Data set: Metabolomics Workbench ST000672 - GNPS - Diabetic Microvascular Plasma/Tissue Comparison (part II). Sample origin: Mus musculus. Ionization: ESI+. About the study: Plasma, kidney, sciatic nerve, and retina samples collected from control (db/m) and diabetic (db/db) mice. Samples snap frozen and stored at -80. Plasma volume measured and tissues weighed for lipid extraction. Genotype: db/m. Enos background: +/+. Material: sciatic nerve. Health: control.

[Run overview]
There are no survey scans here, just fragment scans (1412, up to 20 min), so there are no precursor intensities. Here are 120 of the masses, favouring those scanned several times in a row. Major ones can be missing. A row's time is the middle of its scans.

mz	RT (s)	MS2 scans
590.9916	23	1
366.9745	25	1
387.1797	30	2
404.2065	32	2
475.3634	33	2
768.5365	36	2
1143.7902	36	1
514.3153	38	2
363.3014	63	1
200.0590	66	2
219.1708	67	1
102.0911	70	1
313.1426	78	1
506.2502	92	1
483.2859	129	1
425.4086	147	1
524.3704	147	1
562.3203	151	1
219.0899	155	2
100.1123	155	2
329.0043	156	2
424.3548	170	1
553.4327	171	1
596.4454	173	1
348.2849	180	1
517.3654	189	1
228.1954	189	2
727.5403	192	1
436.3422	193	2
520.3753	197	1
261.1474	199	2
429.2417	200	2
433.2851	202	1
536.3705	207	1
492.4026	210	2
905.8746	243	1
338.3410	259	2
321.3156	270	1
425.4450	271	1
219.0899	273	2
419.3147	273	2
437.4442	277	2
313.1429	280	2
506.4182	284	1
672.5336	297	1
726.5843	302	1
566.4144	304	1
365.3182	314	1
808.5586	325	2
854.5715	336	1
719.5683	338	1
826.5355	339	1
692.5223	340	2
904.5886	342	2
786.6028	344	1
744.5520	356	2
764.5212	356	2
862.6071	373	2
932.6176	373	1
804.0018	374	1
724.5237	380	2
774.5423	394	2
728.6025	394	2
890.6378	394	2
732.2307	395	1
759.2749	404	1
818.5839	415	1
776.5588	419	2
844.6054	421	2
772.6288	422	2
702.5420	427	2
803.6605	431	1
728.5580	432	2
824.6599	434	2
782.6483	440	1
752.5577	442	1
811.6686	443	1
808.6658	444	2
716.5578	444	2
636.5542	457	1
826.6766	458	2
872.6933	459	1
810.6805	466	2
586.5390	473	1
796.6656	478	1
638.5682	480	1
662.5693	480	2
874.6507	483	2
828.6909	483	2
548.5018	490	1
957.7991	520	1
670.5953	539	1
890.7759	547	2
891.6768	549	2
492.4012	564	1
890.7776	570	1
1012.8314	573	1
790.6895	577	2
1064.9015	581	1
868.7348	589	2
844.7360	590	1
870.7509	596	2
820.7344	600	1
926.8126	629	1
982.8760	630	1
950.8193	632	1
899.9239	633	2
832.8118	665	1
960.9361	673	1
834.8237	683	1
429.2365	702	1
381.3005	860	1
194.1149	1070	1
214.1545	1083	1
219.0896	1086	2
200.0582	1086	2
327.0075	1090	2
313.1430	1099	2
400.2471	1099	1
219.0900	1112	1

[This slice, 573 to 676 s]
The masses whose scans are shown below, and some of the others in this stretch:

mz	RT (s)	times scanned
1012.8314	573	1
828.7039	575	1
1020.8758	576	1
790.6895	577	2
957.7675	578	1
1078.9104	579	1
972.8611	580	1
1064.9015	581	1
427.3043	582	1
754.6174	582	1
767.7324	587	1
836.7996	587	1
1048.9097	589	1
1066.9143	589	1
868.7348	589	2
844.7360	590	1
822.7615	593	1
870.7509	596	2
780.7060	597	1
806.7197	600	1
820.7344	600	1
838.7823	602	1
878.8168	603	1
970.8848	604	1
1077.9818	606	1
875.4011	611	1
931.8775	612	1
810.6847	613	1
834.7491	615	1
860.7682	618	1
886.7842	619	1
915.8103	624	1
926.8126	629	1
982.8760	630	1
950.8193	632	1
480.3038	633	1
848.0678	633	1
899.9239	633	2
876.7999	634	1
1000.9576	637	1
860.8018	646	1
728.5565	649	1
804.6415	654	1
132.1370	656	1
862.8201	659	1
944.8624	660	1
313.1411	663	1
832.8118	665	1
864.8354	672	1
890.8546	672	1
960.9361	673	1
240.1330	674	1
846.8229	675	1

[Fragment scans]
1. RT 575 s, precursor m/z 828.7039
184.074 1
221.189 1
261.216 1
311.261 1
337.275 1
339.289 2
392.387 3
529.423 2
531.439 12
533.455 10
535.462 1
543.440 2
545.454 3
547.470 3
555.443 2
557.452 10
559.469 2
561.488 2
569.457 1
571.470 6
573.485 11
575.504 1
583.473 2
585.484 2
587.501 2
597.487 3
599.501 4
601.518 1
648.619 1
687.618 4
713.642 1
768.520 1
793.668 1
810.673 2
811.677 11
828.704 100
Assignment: Ion formula C52H94NO6+; adduct and structure open. Class: Glycerolipids.
Peak formulas, by exact mass: 828.704 = C52H94NO6+ (precursor) | 811.677 = C52H91O6+ (loss of NH3) | 810.673 = C52H90O6+• | 793.668 = C52H89O5+ (loss of H2O + NH3) | 713.642 = C47H85O4+ | 687.618 = C44H81NO4+• | 601.518 = C39H69O4+ | 599.501 = C39H67O4+ | 597.487 = C39H65O4+ | 587.501 = C38H67O4+ | 585.484 = C38H65O4+ | 583.473 = C38H63O4+ | 575.504 = C37H67O4+ | 573.485 = C37H65O4+ | 571.470 = C37H63O4+ | 569.457 = C37H61O4+ | 561.488 = C36H65O4+ | 559.469 = C36H63O4+ | 555.443 = C36H59O4+ | 547.470 = C35H63O4+ | 545.454 = C35H61O4+ | 543.440 = C35H59O4+ | 533.455 = C34H61O4+ | 531.439 = C34H59O4+ | 529.423 = C34H57O4+ | 392.387 = C26H50NO+ | 339.289 = C21H39O3+ | 337.275 = C21H37O3+ | 221.189 = C15H25O+

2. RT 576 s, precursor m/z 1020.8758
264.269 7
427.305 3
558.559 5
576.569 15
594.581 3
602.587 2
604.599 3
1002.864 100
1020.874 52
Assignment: Ion C62H118NO9+, likely [M+H]+ of C62H117NO9; structure open. Class: Sphingolipids.
Peak formulas, by exact mass: 1020.874 = C62H118NO9+ (precursor) | 1002.864 = C62H116NO8+ (loss of H2O) | 576.569 = C38H74NO2+ | 264.269 = C18H34N+
Ranked candidates for C62H117NO9 [M+H]+: CCCCCCC=CCCCCCCCCCC(=O)OC1C(OCC(NC(=O)CCCCCCCCCCCCCCCCCCC)C(O)C=CCCCCCCCCCCCCC)OC(CO)C(O)C1O (in silico), p=9% | CCCCCCCCC=CCCCCCCCC(=O)OCC1OC(OCC(NC(=O)CCCCCCCCCCCCCCCCCCC)C(O)C=CCCCCCCCCCCCCC)C(O)C(O)C1O (in silico), p=5% | other, p=86%

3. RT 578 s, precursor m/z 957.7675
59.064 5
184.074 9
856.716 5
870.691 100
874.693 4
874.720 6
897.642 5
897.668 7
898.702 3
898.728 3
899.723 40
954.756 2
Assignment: Tentative composition C61H101N2O6+. Another ion of the same compound would help confirm this.
Peak formulas, by exact mass: 899.723 = C58H95N2O5+ (loss of C3H6O) | 856.716 = C57H94NO4+

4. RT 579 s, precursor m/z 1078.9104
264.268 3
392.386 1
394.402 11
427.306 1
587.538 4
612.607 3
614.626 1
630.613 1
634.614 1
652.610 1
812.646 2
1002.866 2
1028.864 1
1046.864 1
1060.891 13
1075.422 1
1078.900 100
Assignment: Tentative composition C65H124NO10+. This scan alone may not settle the call.
Peak formulas, by exact mass: 1060.891 = C65H120O10+• | 1002.866 = C62H116NO8+ (loss of C3H8O2) | 634.614 = C41H80NO3+ | 614.626 = C42H80NO+ | 612.607 = C42H78NO+ | 427.306 = C24H43O6+ | 392.386 = C26H50NO+ | 264.268 = C18H34N+
Ranked candidates for C65H123NO10 [M+H]+: CCCCCCC=CCCCCCCCCCC(=O)OC1C(OCC(NC(=O)C(O)CCCCCCCCCCCCCCCCCCCCCC)C(O)C=CCCCCCCCCCCCC)OC(CO)C(O)C1O, p=10% | other, p=90%

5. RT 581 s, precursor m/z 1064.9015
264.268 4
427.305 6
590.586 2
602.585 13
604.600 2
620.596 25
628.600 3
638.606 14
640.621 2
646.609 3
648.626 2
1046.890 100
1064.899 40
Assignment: Ion C64H122NO10+, likely [M+H]+ of C64H121NO10; structure open. Class: Sphingolipids.
Peak formulas, by exact mass: 1064.899 = C64H122NO10+ (precursor) | 1046.890 = C64H120NO9+ (loss of H2O) | 638.606 = C40H80NO4+ | 620.596 = C40H78NO3+ | 602.585 = C40H76NO2+ | 427.305 = C24H43O6+ | 264.268 = C18H34N+
Ranked candidates for C64H121NO10 [M+H]+: CCCCCCC=CCCCCCCCCCC(=O)OC1C(OCC(NC(=O)C(O)CCCCCCCCCCCCCCCCCCCC)C(O)C=CCCCCCCCCCCCCC)OC(CO)C(O)C1O, p=29% | other, p=71%

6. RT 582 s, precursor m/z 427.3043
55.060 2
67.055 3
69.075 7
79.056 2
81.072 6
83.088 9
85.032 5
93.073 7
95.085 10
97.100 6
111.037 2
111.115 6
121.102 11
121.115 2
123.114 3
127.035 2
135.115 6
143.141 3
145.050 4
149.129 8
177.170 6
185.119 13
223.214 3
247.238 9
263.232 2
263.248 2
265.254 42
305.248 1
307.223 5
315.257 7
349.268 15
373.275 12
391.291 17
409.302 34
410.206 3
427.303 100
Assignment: Precursor loses 3 H2O to 373.275, C6H10O5 to 265.254. Small ions: 121.102 C9H13+, 95.085 C7H11+, 67.055 C5H7+.

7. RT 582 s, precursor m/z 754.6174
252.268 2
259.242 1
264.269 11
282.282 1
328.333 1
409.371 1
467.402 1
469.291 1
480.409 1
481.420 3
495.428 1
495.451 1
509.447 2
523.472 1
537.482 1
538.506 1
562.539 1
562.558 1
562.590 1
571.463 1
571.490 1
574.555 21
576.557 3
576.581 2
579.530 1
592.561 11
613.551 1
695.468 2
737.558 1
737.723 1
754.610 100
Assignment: Fragments are those of a hexosylceramide. Mass fits HexCer 18:1;O2/20:1, C44H83NO8, as [M+H]+.
Peak formulas, by exact mass: 592.561 = C42H72O+• | 574.555 = C38H72NO2+ | 562.590 = C38H76NO+ | 562.558 = C37H72NO2+ | 523.472 = C33H63O4+ | 264.269 = C18H34N+ | 252.268 = C17H34N+

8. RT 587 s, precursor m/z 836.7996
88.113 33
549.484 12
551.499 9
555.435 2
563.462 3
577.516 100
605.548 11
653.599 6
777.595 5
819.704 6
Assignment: Tentative composition C53H106NO5+.

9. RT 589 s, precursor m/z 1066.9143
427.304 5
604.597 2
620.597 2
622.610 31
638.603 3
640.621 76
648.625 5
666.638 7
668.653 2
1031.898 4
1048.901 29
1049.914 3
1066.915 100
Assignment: [M+H]+ of C64H123NO10; a weak lead is CCCCCCCCCCCC=CC(O)C(COC1OC(CO)C(O)C(O)C1OC(=O)CCCCCCCCCCCCCCC)NC(=O)C(O)CCCCCCCCCCCCCCCCCCCCCCCC or something close to it. Class: Sphingolipids.
Peak formulas, by exact mass: 1066.915 = C64H124NO10+ (precursor) | 666.638 = C42H84NO4+ | 648.625 = C42H82NO3+ | 640.621 = C40H82NO4+ | 622.610 = C40H80NO3+ | 427.304 = C24H43O6+

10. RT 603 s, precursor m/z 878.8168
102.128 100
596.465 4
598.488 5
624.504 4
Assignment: Tentative composition C55H108NO6+. This scan alone may not settle the call.

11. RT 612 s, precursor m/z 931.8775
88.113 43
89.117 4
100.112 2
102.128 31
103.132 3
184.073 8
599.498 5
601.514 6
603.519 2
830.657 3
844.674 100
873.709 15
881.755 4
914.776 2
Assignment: Small ions: 102.128 C6H16N+, 88.113 C5H14N+.

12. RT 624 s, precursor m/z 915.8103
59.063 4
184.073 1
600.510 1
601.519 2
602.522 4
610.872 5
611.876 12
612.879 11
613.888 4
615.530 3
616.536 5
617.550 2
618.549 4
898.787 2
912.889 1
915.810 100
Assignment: Tentative composition C57H107N2O6+. Another ion of the same compound would help confirm this.

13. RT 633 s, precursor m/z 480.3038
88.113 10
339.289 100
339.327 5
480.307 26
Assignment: Ion C23H47NO7P+, likely [M+H]+ of C23H46NO7P; structure open. Class: Glycerophospholipids.
Peak formulas, by exact mass: 480.307 = C23H47NO7P+ (precursor) | 339.327 = C22H43O2+ | 339.289 = C21H39O3+ | 88.113 = C5H14N+

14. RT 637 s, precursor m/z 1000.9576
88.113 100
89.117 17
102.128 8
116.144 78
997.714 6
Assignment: Small ions: 116.144 C7H18N+, 102.128 C6H16N+, 88.113 C5H14N+.

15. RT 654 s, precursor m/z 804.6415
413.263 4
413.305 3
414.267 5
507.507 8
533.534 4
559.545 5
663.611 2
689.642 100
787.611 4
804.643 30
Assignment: Tentative composition C45H91NO8P+.
Peak formulas, by exact mass: 804.643 = C45H91NO8P+ (precursor) | 559.545 = C38H71O2+

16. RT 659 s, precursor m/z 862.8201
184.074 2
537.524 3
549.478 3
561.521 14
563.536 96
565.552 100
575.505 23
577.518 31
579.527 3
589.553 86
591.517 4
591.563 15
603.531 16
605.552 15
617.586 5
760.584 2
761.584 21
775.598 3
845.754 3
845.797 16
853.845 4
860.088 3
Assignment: Ion formula C55H108NO5+; adduct and structure open. Class: Glycerolipids.
Peak formulas, by exact mass: 845.797 = C55H105O5+ (loss of NH3) | 617.586 = C41H77O3+ | 605.552 = C39H73O4+ | 589.553 = C39H73O3+ | 577.518 = C37H69O4+ | 563.536 = C37H71O3+ | 561.521 = C37H69O3+

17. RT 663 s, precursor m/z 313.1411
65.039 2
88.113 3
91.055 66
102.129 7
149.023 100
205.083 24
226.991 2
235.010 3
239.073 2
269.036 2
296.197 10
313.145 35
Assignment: Small ions: 102.129 C6H16N+, 91.055 C7H7+.

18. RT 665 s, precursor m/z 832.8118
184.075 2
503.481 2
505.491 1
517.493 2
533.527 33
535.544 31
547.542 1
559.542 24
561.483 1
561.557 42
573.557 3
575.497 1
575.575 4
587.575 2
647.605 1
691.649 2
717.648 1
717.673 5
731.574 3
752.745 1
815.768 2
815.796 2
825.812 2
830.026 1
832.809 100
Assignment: Tentative composition C54H106NO4+.
Peak formulas, by exact mass: 832.809 = C54H106NO4+ (precursor) | 717.673 = C47H89O4+ | 587.575 = C40H75O2+ | 575.575 = C39H75O2+ | 561.557 = C38H73O2+ | 559.542 = C38H71O2+ | 535.544 = C36H71O2+ | 533.527 = C36H69O2+

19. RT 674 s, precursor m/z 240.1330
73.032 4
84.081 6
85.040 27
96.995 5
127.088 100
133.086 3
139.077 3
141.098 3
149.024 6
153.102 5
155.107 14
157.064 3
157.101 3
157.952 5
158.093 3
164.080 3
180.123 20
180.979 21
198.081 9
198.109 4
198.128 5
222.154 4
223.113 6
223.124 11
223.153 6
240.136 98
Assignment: Tentative formulas, best first: C11H18N3O3+ 0.08. Small ions: 127.088 C6H11N2O+, 85.040 C3H5N2O+, 84.081 C5H10N+.

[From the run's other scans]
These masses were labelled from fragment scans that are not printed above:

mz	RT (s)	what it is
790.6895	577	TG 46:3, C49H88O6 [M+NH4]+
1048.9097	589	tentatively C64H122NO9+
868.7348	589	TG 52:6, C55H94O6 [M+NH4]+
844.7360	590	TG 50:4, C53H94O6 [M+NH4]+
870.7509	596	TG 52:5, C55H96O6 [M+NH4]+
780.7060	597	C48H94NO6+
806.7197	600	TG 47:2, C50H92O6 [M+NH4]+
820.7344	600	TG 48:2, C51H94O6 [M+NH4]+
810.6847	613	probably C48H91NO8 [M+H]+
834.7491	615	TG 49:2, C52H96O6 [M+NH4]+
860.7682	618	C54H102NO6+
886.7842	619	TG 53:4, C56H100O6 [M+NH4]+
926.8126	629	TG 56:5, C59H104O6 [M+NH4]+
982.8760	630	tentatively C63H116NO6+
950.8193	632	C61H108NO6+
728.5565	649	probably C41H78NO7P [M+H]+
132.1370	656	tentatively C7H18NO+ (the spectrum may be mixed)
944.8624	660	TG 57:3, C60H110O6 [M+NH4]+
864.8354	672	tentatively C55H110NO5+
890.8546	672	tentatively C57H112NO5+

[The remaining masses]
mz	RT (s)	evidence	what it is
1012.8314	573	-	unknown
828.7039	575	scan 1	C52H94NO6+
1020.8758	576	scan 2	probably C62H117NO9 [M+H]+
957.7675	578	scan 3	tentatively C61H101N2O6+
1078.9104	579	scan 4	tentatively C65H124NO10+
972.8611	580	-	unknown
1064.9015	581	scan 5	probably C64H121NO10 [M+H]+
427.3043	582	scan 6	unknown
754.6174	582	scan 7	HexCer 18:1;O2/20:1, C44H83NO8 [M+H]+
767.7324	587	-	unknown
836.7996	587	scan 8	tentatively C53H106NO5+
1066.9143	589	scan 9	tentatively CCCCCCCCCCCC=CC(O)C(COC1OC(CO)C(O)C(O)C1OC(=O)CCCCCCCCCCCCCCC)NC(=O)C(O)CCCCCCCCCCCCCCCCCCCCCCCC or an isomer, C64H123NO10 [M+H]+
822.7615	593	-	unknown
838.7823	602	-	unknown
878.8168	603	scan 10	tentatively C55H108NO6+
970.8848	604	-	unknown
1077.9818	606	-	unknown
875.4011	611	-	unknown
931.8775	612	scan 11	unknown
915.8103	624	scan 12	tentatively C57H107N2O6+
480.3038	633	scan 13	probably C23H46NO7P [M+H]+
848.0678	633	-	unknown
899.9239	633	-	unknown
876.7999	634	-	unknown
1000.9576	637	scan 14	unknown
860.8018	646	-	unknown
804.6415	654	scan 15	tentatively C45H91NO8P+
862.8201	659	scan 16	C55H108NO5+
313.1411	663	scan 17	unknown
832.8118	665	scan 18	tentatively C54H106NO4+
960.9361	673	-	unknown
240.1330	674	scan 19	unknown
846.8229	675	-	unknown